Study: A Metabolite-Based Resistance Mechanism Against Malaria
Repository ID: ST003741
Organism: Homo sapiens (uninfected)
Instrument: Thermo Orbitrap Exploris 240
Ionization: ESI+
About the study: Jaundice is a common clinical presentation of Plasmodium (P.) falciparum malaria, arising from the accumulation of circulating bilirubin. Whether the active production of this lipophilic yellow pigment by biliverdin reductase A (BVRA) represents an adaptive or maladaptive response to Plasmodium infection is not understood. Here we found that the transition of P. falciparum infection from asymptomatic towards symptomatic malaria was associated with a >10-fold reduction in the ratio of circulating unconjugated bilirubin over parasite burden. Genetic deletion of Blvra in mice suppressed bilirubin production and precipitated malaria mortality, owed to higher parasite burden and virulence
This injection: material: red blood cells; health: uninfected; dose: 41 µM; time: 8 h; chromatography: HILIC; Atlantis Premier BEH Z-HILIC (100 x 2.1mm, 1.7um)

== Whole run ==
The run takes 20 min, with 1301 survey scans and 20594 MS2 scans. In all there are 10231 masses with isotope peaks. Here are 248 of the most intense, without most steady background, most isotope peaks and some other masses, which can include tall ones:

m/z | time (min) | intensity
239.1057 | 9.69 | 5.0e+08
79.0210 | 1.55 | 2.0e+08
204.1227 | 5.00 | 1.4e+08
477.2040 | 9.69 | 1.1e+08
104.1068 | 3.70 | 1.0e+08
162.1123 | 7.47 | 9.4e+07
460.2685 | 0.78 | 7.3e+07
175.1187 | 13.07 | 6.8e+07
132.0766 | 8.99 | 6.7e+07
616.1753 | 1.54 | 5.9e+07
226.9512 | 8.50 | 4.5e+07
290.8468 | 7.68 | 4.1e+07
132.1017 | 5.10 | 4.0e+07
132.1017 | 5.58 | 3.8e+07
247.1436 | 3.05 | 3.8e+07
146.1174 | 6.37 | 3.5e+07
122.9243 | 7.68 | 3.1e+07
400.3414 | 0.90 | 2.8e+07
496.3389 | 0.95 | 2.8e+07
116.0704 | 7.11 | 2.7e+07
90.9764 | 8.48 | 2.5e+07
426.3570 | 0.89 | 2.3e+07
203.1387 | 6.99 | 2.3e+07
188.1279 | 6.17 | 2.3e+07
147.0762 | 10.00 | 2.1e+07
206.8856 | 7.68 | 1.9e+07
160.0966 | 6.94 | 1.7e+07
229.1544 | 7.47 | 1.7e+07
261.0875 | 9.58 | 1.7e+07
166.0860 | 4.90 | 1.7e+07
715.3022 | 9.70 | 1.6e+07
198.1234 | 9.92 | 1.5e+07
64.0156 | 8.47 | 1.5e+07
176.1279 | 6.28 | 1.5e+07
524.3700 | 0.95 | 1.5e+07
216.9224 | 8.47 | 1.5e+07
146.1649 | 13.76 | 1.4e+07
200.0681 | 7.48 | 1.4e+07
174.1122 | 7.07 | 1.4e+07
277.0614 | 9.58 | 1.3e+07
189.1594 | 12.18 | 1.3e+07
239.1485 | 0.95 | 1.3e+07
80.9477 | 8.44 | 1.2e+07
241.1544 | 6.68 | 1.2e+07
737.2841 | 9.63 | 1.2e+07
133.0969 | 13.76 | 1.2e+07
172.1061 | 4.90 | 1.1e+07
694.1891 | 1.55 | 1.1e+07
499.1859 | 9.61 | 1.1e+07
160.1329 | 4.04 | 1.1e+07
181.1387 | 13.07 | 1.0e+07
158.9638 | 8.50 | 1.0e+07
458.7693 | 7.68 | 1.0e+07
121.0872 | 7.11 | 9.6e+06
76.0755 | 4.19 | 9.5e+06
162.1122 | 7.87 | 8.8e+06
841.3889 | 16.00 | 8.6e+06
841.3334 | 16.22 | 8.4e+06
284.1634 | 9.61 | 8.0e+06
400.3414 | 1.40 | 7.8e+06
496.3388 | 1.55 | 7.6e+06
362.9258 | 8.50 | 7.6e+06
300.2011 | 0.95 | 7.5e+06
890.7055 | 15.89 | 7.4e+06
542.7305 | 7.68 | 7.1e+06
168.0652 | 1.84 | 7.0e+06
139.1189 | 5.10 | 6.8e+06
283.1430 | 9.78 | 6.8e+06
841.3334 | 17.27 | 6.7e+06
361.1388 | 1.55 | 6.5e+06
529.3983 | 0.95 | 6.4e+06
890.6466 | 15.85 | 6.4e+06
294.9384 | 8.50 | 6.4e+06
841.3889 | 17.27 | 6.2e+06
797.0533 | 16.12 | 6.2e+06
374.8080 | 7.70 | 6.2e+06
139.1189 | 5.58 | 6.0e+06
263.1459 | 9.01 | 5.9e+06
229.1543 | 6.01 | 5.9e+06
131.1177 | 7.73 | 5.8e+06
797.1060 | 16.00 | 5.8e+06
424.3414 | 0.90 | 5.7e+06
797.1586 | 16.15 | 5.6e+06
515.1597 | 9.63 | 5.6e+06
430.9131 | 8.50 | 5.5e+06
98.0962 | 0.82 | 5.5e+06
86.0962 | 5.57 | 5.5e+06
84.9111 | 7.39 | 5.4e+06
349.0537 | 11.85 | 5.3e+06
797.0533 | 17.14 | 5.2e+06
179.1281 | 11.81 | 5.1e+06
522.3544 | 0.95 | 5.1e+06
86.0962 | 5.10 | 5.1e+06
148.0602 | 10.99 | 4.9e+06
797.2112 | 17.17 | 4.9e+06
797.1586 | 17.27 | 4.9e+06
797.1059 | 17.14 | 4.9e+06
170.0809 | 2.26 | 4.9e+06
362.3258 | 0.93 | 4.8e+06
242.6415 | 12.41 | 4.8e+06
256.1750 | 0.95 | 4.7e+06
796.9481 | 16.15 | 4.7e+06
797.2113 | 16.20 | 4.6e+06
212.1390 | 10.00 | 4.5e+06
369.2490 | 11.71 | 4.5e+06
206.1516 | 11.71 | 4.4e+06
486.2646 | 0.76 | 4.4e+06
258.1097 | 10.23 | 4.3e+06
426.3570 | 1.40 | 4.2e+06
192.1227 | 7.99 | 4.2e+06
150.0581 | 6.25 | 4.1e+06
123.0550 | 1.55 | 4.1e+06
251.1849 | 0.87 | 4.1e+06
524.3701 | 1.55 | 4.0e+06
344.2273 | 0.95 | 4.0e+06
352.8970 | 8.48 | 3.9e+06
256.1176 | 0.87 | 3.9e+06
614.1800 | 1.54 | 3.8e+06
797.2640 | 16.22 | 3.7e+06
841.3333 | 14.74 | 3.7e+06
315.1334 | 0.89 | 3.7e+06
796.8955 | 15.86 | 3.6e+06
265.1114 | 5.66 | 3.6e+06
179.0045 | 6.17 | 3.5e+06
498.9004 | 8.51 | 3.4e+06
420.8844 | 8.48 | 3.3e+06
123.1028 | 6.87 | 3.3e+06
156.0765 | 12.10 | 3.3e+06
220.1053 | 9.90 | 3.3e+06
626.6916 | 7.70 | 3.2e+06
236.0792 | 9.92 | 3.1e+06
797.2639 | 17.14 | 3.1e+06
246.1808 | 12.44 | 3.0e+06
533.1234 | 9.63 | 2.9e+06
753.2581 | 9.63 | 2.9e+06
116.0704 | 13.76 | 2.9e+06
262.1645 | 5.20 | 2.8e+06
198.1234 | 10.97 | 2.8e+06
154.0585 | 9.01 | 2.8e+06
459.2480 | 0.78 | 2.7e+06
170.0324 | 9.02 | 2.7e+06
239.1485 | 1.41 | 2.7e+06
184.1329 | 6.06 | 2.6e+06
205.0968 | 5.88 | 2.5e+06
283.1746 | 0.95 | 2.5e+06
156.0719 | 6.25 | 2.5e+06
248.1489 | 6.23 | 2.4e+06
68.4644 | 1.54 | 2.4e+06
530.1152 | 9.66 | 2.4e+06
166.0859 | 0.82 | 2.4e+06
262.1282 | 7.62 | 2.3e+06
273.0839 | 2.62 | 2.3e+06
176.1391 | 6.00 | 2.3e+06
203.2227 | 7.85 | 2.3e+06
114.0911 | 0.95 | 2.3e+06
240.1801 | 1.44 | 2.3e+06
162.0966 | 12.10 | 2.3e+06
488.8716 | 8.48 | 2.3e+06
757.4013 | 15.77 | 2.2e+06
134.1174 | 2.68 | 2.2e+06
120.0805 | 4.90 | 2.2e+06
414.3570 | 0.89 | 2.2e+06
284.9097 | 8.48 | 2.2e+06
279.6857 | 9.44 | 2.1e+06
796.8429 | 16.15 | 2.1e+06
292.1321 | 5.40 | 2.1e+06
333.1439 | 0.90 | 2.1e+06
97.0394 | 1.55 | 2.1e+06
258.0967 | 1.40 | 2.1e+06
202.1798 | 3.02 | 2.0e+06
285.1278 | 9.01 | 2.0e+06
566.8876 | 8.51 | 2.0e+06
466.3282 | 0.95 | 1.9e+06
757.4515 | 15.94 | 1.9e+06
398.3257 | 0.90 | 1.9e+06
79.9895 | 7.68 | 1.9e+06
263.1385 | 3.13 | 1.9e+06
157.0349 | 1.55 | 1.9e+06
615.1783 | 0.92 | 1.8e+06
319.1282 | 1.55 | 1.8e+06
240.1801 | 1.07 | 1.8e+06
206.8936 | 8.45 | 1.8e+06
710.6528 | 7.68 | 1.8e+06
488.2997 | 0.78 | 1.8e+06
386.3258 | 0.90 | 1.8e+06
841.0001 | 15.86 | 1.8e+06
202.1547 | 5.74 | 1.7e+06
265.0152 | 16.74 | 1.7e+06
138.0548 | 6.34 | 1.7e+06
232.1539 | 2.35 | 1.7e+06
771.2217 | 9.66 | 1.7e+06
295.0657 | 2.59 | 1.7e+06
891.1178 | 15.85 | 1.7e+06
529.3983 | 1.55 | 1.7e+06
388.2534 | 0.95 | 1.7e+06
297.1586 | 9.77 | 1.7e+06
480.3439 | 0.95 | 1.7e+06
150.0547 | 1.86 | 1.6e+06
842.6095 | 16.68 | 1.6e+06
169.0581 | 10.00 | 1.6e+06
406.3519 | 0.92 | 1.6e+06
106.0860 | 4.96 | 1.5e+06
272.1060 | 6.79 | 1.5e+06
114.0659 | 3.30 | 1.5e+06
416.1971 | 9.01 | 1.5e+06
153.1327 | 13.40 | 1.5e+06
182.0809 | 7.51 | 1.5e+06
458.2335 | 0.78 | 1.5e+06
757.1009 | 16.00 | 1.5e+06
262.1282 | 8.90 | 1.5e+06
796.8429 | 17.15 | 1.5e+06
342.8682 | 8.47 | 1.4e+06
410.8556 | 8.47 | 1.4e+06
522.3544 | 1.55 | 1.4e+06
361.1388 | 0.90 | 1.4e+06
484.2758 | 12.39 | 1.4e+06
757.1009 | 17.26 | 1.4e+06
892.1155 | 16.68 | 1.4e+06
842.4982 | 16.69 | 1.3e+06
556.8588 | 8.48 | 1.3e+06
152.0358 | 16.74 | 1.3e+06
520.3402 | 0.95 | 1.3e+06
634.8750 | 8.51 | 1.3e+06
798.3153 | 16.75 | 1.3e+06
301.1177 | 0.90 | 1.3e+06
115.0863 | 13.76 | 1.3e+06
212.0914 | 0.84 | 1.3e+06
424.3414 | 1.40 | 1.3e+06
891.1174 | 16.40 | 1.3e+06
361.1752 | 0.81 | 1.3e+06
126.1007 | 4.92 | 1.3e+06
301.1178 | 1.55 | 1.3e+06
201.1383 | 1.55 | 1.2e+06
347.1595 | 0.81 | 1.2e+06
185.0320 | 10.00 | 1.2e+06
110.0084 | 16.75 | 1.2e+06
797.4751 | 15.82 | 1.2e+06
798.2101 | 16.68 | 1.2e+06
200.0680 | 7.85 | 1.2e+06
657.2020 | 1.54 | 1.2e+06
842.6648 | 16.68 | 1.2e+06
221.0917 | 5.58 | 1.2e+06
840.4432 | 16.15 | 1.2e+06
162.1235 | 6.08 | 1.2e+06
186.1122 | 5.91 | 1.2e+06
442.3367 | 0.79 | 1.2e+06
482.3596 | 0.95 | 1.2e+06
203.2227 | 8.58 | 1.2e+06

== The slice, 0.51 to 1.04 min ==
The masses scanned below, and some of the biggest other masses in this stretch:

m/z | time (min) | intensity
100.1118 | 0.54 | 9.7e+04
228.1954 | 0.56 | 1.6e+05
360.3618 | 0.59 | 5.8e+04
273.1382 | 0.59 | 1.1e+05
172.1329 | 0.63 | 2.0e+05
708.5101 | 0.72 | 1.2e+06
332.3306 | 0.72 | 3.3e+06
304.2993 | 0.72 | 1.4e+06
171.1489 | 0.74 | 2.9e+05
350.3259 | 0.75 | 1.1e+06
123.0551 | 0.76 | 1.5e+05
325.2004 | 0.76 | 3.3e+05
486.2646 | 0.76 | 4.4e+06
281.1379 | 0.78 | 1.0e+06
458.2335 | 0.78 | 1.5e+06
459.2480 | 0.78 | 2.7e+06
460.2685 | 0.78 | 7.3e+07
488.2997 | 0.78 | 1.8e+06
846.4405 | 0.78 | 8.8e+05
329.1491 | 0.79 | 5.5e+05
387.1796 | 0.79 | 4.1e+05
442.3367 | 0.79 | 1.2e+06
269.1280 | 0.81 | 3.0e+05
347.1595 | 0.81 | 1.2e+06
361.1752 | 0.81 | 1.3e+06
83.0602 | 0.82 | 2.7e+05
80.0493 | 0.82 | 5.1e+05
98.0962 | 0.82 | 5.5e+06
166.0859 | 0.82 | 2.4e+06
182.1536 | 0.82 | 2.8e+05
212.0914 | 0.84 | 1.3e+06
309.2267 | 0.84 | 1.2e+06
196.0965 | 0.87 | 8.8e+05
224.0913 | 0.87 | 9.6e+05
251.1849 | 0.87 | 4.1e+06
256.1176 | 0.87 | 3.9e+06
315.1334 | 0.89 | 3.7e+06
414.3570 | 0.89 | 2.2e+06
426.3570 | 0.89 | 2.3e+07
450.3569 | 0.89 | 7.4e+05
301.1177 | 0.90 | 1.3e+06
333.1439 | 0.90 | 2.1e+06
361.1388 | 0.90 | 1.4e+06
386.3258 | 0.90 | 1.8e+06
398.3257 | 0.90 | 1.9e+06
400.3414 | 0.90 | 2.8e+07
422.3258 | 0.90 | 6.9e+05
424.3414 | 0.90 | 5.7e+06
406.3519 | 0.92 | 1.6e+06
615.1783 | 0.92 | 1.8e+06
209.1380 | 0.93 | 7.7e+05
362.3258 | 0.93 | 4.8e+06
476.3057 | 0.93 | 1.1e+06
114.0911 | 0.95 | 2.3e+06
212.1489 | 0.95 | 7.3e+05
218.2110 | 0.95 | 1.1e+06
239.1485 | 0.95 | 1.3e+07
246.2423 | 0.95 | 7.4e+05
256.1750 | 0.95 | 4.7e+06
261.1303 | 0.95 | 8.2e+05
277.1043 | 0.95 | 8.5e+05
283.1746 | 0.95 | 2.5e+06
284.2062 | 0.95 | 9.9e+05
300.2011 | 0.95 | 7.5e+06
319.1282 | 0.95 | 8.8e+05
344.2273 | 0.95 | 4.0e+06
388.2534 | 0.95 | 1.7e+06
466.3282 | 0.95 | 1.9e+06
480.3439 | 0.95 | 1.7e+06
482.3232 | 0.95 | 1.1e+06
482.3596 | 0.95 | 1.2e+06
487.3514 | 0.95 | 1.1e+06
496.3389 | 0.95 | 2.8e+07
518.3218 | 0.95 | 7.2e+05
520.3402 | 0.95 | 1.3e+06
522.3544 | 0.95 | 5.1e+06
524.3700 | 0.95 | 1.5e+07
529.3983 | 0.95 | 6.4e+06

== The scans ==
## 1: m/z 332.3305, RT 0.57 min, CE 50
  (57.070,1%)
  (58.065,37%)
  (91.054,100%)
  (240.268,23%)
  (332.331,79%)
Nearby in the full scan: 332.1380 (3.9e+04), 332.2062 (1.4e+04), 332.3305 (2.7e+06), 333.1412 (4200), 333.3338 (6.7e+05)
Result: [M]+ of C23H42N: Benzyl-dimethyl-tetradecylammonium, CCCCCCCCCCCCCC[N+](C)(C)Cc1ccccc1, or an isomer much like it. Likely class: Benzene and substituted derivatives.
Peaks:
- 332.331: C23H42N+ (precursor)
- 240.268: C16H34N+ loss of C7H8
- 91.054: C7H7+
- 58.065: C3H8N+

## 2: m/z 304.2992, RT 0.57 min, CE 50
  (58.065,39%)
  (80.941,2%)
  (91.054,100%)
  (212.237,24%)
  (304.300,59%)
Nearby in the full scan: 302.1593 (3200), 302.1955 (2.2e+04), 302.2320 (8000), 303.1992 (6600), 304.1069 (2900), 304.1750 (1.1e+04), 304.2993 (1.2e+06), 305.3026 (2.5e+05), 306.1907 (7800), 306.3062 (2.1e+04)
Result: [M]+ of C21H38N: Benzododecinium, CCCCCCCCCCCC[N+](C)(C)Cc1ccccc1, or an isomer much like it. Likely class: Benzene and substituted derivatives.
Peaks:
- 304.300: C21H38N+ (precursor)
- 212.237: C14H30N+ loss of C7H8
- 91.054: C7H7+
- 58.065: C3H8N+

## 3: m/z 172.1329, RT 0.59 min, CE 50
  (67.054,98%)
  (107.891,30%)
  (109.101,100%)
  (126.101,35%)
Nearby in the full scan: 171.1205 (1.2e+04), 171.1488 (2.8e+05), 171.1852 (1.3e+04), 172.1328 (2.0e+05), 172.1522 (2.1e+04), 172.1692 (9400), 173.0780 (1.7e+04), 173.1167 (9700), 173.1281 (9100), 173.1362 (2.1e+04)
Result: Ion formula C9H18NO2+; adduct and structure open. Likely class: Carboxylic acids and derivatives.
Peaks:
- 109.101: C8H13+ loss of CH5NO2
- 67.054: C5H7+

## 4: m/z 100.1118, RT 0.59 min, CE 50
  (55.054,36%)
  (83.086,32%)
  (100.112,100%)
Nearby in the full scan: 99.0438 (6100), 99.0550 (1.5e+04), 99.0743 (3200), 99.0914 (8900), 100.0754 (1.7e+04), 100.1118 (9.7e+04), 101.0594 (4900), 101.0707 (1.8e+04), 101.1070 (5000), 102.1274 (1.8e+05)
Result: Ion formula C6H14N+; adduct and structure open.
Peaks:
- 100.112: C6H14N+ (precursor)
- 83.086: C6H11+ loss of NH3
- 55.054: C4H7+ loss of C2H7N

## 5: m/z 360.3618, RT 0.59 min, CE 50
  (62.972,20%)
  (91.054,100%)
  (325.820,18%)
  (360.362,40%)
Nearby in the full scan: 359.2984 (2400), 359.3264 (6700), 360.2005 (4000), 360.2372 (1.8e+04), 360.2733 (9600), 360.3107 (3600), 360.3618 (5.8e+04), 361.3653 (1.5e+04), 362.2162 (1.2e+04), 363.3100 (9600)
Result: Ion formula C25H46N+; adduct and structure open. Likely class: Benzene and substituted derivatives.
Peaks:
- 360.362: C25H46N+ (precursor)
- 91.054: C7H7+

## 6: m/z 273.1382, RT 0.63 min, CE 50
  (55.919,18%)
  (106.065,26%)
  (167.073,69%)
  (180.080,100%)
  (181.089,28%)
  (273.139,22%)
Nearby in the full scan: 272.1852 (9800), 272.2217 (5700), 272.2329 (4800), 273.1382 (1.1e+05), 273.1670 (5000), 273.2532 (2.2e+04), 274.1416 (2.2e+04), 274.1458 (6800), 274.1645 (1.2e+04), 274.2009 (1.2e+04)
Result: Ion formula C19H17N2+; adduct and structure open.
Chance of each structure for C19H16N2 [M+H]+:
- 9-(2-pyridin-2-ylethyl)carbazole, c1ccc(CCn2c3ccccc3c3ccccc32)nc1 0.08
- 9-(2-pyridin-4-ylethyl)carbazole, c1ccc2c(c1)c1ccccc1n2CCc1ccncc1 0.06
- something else 0.86
Peaks:
- 273.139: C19H17N2+ (precursor)
- 181.089: C13H11N+•
- 180.080: C13H10N+ loss of C6H7N
- 167.073: C12H9N+•
- 106.065: C7H8N+

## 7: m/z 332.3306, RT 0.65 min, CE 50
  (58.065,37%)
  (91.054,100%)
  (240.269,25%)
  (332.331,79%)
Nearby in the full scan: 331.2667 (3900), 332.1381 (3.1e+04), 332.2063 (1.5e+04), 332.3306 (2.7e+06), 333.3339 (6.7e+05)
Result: [M]+ of C23H42N: Benzyl-dimethyl-tetradecylammonium, CCCCCCCCCCCCCC[N+](C)(C)Cc1ccccc1, or an isomer much like it. Likely class: Benzene and substituted derivatives.
Peaks:
- 332.331: C23H42N+ (precursor)
- 240.269: C16H34N+ loss of C7H8
- 91.054: C7H7+
- 58.065: C3H8N+

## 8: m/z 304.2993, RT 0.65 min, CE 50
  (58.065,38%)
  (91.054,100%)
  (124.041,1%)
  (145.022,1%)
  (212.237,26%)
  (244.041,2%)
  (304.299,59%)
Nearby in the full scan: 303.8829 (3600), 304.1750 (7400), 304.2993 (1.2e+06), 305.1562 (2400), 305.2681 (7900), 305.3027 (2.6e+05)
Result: Ion formula C21H38N+; adduct and structure open. Likely class: Benzene and substituted derivatives.
Peaks:
- 304.299: C21H38N+ (precursor)
- 212.237: C14H30N+ loss of C7H8
- 91.054: C7H7+
- 58.065: C3H8N+

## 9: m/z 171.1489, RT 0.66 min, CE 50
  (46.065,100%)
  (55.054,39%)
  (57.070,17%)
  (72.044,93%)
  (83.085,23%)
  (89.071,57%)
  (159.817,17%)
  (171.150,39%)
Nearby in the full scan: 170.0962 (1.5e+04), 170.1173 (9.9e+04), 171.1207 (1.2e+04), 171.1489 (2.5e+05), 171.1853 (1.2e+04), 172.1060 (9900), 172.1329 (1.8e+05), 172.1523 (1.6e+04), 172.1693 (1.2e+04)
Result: 3-Cyclohexyl-1,1-dimethylurea, CN(C)C(=O)NC1CCCCC1; C9H18N2O, [M+H]+. No standard was run. Likely class: Organic carbonic acids and derivatives.
Chance of each structure for C9H18N2O [M+H]+:
- 3-Cyclohexyl-1,1-dimethylurea, CN(C)C(=O)NC1CCCCC1 0.92
- something else 0.08
Peaks:
- 171.150: C9H19N2O+ (precursor)
- 89.071: C3H9N2O+ loss of C6H10
- 83.085: C6H11+ loss of C3H8N2O
- 72.044: C3H6NO+ loss of C6H13N
- 57.070: C4H9+
- 55.054: C4H7+
- 46.065: C2H8N+

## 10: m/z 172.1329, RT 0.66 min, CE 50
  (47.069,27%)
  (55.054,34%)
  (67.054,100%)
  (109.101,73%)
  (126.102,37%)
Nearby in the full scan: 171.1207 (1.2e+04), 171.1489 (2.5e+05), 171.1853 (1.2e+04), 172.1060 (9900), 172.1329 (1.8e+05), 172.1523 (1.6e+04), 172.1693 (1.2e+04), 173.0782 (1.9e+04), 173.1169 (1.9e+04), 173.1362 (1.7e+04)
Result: Ion formula C9H18NO2+; adduct and structure open.
Peaks:
- 109.101: C8H13+ loss of CH5NO2
- 67.054: C5H7+
- 55.054: C4H7+

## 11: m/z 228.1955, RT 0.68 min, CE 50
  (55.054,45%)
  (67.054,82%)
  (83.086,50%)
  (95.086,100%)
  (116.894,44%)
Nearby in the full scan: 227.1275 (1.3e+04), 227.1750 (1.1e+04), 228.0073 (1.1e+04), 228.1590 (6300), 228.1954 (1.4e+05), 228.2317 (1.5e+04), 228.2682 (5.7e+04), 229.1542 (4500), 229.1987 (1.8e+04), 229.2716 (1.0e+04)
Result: Ion formula C13H26NO2+; adduct and structure open.
Peaks:
- 95.086: C7H11+
- 83.086: C6H11+
- 67.054: C5H7+
- 55.054: C4H7+

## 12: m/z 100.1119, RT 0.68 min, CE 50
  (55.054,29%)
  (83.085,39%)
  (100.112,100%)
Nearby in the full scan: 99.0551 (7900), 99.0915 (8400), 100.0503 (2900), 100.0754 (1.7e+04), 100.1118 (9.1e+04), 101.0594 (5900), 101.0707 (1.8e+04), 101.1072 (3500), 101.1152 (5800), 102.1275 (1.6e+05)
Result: Ion formula C6H14N+; adduct and structure open.
Peaks:
- 100.112: C6H14N+ (precursor)
- 83.085: C6H11+ loss of NH3
- 55.054: C4H7+ loss of C2H7N

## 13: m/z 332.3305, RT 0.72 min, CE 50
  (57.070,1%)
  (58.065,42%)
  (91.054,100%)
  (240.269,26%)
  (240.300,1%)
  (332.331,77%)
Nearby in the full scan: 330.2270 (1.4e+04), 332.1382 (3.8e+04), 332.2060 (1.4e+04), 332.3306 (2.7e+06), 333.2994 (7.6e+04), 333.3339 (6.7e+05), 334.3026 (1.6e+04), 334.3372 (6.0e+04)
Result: Ion formula C23H42N+; adduct and structure open. Likely class: Benzene and substituted derivatives.
Peaks:
- 332.331: C23H42N+ (precursor)
- 240.269: C16H34N+ loss of C7H8
- 91.054: C7H7+
- 58.065: C3H8N+

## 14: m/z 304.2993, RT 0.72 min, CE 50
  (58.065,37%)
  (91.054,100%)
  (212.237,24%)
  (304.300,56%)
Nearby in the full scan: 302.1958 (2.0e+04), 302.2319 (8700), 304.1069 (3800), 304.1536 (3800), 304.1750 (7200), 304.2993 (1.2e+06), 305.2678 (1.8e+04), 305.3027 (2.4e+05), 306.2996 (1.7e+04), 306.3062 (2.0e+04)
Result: [M]+ of C21H38N: Benzododecinium, CCCCCCCCCCCC[N+](C)(C)Cc1ccccc1, or an isomer much like it. Likely class: Benzene and substituted derivatives.
Peaks:
- 304.300: C21H38N+ (precursor)
- 212.237: C14H30N+ loss of C7H8
- 91.054: C7H7+
- 58.065: C3H8N+

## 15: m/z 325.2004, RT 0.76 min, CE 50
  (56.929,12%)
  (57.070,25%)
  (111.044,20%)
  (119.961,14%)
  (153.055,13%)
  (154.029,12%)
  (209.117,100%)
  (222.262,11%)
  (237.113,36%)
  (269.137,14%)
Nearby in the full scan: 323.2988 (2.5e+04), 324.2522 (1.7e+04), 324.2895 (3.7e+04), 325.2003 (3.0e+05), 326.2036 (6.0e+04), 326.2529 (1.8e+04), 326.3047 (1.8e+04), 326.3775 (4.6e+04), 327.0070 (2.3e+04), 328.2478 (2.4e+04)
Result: Likely formula C18H28O5 ([M+H]+, ion C18H29O5+).
Peaks:
- 269.137: C14H21O5+ loss of C4H8
- 237.113: C13H17O4+ loss of C5H12O
- 209.117: C12H17O3+
- 153.055: C8H9O3+
- 111.044: C6H7O2+
- 57.070: C4H9+

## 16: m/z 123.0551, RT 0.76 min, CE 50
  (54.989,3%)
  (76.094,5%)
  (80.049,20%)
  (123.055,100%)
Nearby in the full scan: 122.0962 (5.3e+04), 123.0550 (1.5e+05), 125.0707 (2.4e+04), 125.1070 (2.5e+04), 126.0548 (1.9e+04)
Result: Likely formula C6H6N2O ([M+H]+, ion C6H7N2O+).
Chance of each structure for C6H6N2O [M+H]+:
- Nicotinamide, NC(=O)c1cccnc1 0.43
- Isonicotinamide, NC(=O)c1ccncc1 0.12
- 4H-pyrrolo[1,2-e][1,2,5]oxadiazine, C1=NOc2cccn2C1 0.05
- something else 0.40
Peaks:
- 123.055: C6H7N2O+ (precursor)
- 80.049: C5H6N+ loss of HNCO

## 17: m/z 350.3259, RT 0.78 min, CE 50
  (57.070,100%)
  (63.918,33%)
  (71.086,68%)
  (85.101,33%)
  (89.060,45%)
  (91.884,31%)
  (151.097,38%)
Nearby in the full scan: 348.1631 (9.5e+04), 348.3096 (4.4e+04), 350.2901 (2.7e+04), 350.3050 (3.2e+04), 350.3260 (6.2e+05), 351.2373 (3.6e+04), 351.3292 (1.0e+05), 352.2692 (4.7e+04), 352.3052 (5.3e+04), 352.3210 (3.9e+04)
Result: Likely formula C19H40O4 ([M+NH4]+, ion C19H44NO4+). Likely class: Organooxygen compounds.
Chance of each structure for C19H40O4 [M+NH4]+:
- 2-[2-(2-tridecoxyethoxy)ethoxy]ethanol, CCCCCCCCCCCCCOCCOCCOCCO 0.46
- 2-[2-[2-(11-methyldodecoxy)ethoxy]ethoxy]ethanol, CC(C)CCCCCCCCCCOCCOCCOCCO 0.07
- something else 0.47
Peaks:
- 151.097: C6H15O4+
- 85.101: C6H13+
- 71.086: C5H11+
- 57.070: C4H9+

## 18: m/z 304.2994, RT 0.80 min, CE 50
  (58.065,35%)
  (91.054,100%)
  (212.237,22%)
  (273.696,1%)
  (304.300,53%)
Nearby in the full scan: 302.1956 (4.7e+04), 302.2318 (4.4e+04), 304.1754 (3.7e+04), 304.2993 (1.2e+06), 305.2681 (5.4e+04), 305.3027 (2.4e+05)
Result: [M]+ of C21H38N: Benzododecinium, CCCCCCCCCCCC[N+](C)(C)Cc1ccccc1, or an isomer much like it. Likely class: Benzene and substituted derivatives.
Peaks:
- 304.300: C21H38N+ (precursor)
- 212.237: C14H30N+ loss of C7H8
- 91.054: C7H7+
- 58.065: C3H8N+

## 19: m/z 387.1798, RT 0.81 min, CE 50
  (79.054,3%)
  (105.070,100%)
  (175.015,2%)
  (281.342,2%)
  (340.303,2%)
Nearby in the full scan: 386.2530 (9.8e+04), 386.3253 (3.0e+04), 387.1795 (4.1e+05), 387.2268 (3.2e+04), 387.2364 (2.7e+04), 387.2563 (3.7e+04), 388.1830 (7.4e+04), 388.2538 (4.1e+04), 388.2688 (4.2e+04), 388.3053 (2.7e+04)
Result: Ion formula C22H27O6+; adduct and structure open.
Chance of each structure for C22H26O6 [M+H]+:
- Cc1ccc(C2OC3COC(c4ccc(C)cc4)OC3C(C(O)CO)O2)cc1 0.41
- Cc1ccc(Cc2cc3c(cc2C)COC32OC(CO)C(O)C(O)C2O)cc1 0.04
- something else 0.55
Peaks:
- 105.070: C8H9+

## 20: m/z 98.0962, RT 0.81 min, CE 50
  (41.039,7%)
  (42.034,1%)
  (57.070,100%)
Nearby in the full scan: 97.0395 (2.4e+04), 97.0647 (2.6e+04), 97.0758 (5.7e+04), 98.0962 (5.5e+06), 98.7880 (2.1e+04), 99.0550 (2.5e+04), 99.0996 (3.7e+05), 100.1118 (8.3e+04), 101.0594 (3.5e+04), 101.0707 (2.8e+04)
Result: Ion formula C6H12N+; adduct and structure open.
Peaks:
- 57.070: C4H9+ loss of C2H3N
- 41.039: C3H5+ loss of C3H7N

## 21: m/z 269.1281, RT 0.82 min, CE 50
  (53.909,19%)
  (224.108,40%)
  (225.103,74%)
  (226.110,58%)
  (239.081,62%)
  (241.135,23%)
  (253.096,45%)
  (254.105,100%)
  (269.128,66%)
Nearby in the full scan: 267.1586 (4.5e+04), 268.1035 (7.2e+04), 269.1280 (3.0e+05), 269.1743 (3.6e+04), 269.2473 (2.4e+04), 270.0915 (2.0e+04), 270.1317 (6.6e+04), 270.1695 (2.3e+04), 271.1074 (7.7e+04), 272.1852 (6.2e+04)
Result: Ion formula C16H17N2O2+; adduct and structure open.
Peaks:
- 269.128: C16H17N2O2+ (precursor)
- 254.105: C15H14N2O2+•
- 239.081: C14H11N2O2+ loss of C2H6
- 226.110: C14H14N2O+•
- 225.103: C14H13N2O+ loss of C2H4O

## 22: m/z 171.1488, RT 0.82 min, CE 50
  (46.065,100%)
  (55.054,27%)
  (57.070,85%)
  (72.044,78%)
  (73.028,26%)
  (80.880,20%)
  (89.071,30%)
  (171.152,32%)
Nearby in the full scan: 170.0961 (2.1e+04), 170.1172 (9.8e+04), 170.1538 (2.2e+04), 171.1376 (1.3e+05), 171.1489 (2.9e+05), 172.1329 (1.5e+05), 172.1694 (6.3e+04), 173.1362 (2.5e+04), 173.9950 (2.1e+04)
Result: Likely formula C9H18N2O ([M+H]+, ion C9H19N2O+). Likely class: Organic carbonic acids and derivatives.
Chance of each structure for C9H18N2O [M+H]+:
- 3-Cyclohexyl-1,1-dimethylurea, CN(C)C(=O)NC1CCCCC1 0.19
- something else 0.81
Peaks:
- 89.071: C3H9N2O+ loss of C6H10
- 72.044: C3H6NO+ loss of C6H13N
- 57.070: C4H9+
- 55.054: C4H7+
- 46.065: C2H8N+

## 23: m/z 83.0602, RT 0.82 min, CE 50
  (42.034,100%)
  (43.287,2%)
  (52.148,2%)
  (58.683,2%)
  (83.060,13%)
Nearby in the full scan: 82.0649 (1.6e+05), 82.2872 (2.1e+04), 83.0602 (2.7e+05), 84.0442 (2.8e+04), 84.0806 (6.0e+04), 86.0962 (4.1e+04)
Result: Ion formula C4H7N2+; adduct and structure open. This scan alone may not settle the call.
Peaks:
- 83.060: C4H7N2+ (precursor)
- 42.034: C2H4N+ loss of C2H3N

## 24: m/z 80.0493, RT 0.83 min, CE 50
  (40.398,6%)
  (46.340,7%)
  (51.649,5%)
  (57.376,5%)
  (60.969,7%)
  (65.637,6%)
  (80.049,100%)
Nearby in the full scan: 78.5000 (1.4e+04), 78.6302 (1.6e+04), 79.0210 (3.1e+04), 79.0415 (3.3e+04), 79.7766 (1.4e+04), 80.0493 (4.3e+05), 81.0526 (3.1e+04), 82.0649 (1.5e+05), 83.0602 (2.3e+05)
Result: Ion formula C5H6N+; adduct and structure open. May be an in-source fragment.

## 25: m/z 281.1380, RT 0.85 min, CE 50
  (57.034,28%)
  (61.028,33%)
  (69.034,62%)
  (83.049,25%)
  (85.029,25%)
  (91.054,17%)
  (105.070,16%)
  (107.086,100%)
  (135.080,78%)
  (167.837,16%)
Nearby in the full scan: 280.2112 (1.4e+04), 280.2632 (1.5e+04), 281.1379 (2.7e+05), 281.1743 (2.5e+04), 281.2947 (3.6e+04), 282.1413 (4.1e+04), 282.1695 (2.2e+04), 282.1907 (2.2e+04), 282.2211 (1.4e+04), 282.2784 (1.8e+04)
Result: Ion formula C15H21O5+; adduct and structure open.
Chance of each structure for C15H22O6 [M+H-H2O]+:
- Cc1ccc(C2OC(CO)C(O)C(C(O)CO)O2)cc1C 0.27
- Cc1ccc(C2OCC(O)C(C(O)C(O)CO)O2)cc1C 0.09
- Cc1ccc(C2OCC(O)C(C(O)C(O)CO)O2)c(C)c1 0.07
- something else 0.57
Peaks:
- 135.080: C9H11O+
- 107.086: C8H11+
- 105.070: C8H9+
- 91.054: C7H7+
- 85.029: C4H5O2+
- 83.049: C5H7O+
- 69.034: C4H5O+
- 61.028: C2H5O2+
- 57.034: C3H5O+

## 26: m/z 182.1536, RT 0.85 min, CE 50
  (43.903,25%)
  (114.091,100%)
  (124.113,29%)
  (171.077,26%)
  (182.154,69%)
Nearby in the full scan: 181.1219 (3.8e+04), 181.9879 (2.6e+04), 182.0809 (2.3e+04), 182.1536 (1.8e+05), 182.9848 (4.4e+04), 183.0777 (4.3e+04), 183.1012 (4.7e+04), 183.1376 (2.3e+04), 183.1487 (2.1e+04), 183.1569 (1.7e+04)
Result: Likely formula C11H19NO ([M+H]+, ion C11H20NO+).
Peaks:
- 182.154: C11H20NO+ (precursor)
- 124.113: C8H14N+ loss of C3H6O
- 114.091: C6H12NO+ loss of C5H8

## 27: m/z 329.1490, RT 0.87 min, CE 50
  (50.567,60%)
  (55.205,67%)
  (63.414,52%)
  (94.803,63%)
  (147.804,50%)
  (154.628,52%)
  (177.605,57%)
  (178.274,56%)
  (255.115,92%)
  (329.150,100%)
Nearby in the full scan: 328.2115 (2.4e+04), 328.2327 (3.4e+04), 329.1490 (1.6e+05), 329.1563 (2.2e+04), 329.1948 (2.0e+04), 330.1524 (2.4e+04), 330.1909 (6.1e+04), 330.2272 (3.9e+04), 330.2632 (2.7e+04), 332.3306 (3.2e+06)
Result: Ion formula C18H21N2O4+; adduct and structure open. This scan alone may not settle the call. Some main peaks are unassigned, so the spectrum may be mixed.

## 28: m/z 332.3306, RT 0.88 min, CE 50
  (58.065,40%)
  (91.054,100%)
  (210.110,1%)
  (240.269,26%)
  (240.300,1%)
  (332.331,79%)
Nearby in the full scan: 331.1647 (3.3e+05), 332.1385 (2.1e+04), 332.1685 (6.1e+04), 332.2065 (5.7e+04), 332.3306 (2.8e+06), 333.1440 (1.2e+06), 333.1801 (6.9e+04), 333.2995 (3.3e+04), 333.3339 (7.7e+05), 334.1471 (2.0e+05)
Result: Ion formula C23H42N+; adduct and structure open. Likely class: Benzene and substituted derivatives.
Peaks:
- 332.331: C23H42N+ (precursor)
- 240.269: C16H34N+ loss of C7H8
- 91.054: C7H7+
- 58.065: C3H8N+

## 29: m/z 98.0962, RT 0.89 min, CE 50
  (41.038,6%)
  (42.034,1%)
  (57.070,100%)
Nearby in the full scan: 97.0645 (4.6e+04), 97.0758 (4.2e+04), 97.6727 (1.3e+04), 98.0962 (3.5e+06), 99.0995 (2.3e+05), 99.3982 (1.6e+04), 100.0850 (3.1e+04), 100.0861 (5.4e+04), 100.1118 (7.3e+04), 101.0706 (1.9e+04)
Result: Ion formula C6H12N+; adduct and structure open.
Peaks:
- 57.070: C4H9+ loss of C2H3N
- 41.038: C3H5+ loss of C3H7N

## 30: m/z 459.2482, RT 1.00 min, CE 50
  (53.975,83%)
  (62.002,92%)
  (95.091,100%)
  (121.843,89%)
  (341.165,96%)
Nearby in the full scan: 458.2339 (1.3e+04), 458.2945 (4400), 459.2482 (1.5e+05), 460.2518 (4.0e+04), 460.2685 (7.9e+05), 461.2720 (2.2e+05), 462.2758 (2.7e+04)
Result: Tentative composition C25H35N2O6+. Some main peaks are unassigned, so the spectrum may be mixed.

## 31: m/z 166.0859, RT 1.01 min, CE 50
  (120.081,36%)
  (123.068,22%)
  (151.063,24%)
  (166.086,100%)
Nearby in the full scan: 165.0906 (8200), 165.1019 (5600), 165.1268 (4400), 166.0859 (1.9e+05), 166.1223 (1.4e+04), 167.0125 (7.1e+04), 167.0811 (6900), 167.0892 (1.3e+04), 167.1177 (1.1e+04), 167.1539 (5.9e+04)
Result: Likely formula C9H11NO2 ([M+H]+, ion C9H12NO2+).
Peaks:
- 166.086: C9H12NO2+ (precursor)
- 151.063: C8H9NO2+•
- 123.068: C7H9NO+•
- 120.081: C8H10N+ loss of CH2O2

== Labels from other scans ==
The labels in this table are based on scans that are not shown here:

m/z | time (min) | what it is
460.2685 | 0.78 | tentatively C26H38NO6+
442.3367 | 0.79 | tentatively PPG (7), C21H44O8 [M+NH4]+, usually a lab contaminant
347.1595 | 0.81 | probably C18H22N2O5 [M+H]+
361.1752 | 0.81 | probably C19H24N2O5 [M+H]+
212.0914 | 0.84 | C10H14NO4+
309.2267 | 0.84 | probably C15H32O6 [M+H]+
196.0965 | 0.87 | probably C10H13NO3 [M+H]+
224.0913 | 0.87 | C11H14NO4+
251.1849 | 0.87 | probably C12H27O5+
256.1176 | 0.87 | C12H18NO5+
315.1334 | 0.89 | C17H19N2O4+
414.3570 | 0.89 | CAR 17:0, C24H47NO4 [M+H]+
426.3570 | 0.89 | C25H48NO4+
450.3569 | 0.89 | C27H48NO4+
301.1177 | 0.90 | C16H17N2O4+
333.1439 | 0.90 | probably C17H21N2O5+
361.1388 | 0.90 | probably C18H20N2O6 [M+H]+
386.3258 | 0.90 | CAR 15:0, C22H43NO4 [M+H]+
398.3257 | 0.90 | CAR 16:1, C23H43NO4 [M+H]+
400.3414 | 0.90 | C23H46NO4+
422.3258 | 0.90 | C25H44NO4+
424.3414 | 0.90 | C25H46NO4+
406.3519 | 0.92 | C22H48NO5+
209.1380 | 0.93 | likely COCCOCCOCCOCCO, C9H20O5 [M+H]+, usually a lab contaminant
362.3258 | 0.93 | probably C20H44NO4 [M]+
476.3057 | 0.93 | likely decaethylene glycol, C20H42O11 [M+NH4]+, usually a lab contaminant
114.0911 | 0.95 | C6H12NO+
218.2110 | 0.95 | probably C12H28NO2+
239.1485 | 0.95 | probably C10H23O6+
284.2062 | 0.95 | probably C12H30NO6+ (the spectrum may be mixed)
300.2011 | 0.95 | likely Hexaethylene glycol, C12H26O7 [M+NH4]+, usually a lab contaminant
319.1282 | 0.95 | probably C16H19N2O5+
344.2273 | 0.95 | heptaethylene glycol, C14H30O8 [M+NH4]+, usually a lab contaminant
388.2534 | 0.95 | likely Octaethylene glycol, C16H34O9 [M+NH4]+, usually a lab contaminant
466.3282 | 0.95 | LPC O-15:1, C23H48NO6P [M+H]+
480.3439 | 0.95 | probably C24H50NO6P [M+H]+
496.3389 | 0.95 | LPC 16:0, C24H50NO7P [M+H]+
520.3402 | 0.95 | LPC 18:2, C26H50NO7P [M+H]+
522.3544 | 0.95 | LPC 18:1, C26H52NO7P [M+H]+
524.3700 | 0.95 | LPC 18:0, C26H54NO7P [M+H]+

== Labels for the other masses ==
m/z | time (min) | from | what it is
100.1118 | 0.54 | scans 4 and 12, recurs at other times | C6H14N+ (perhaps background, or a peak's tail)
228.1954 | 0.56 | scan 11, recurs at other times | C13H26NO2+ (perhaps background, or a peak's tail)
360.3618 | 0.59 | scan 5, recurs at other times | C25H46N+ (perhaps background, or a peak's tail)
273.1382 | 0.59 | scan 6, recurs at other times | C19H17N2+ (perhaps background, or a peak's tail)
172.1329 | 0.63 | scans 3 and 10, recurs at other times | C9H18NO2+ (perhaps background, or a peak's tail)
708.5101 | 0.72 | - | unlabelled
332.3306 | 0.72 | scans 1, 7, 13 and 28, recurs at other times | Benzyl-dimethyl-tetradecylammonium or an isomer, C23H42N [M]+, usually a lab contaminant (perhaps background, or a peak's tail)
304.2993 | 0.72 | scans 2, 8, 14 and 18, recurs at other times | Benzododecinium or an isomer, C21H38N [M]+, usually a lab contaminant (perhaps background, or a peak's tail)
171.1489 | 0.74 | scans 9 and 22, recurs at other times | 3-Cyclohexyl-1,1-dimethylurea, C9H18N2O [M+H]+ (perhaps background, or a peak's tail)
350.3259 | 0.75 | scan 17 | probably C19H40O4 [M+NH4]+
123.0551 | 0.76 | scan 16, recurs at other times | probably C6H6N2O [M+H]+ (perhaps background, or a peak's tail)
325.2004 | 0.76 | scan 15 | probably C18H28O5 [M+H]+
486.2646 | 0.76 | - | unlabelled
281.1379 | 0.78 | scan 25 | C15H21O5+
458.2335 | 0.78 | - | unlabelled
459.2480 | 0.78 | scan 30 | tentatively C25H35N2O6+ (the spectrum may be mixed)
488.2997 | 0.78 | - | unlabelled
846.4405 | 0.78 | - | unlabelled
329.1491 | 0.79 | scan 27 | probably C18H21N2O4+ (the spectrum may be mixed)
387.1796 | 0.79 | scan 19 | C22H27O6+
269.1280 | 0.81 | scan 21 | C16H17N2O2+
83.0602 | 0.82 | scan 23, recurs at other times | probably C4H7N2+ (perhaps background, or a peak's tail)
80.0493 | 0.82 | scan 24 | probably C5H6N+
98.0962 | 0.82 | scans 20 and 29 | C6H12N+
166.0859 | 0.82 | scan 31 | probably C9H11NO2 [M+H]+
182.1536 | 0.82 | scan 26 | probably C11H19NO [M+H]+
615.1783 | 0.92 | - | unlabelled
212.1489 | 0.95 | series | likely a PEG-type polymer or detergent, one of a series with steps of C2H4O
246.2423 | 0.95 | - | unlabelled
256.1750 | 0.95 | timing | probably [M+NH4]+ of the molecule that gives 239.1485 (C10H22O6)
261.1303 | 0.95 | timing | probably [M+Na]+ of the molecule that gives 239.1485 (C10H22O6)
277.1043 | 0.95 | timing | probably [M+K]+ of the molecule that gives 239.1485 (C10H22O6)
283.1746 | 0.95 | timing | probably [M+H]+ of the molecule that gives 300.2011 (likely Hexaethylene glycol), usually a lab contaminant
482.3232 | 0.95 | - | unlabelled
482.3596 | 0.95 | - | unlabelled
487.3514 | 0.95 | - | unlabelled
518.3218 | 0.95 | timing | probably [M+Na]+ of the molecule that gives 496.3389 (LPC 16:0)
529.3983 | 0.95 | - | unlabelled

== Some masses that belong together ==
- At 0.95 min, 2 masses probably come from one molecule, LPC 16:0 (C24H50NO7P): 496.3389 [M+H]+ and 518.3218 [M+Na]+.
- At 0.95 min, 2 masses probably come from one molecule, likely Hexaethylene glycol (C12H26O7), usually a lab contaminant: 300.2011 [M+NH4]+ and 283.1746 [M+H]+.
- At 0.95 min, 4 masses probably come from one molecule, C10H22O6: 239.1485 [M+H]+, 261.1303 [M+Na]+, 256.1750 [M+NH4]+ and 277.1043 [M+K]+.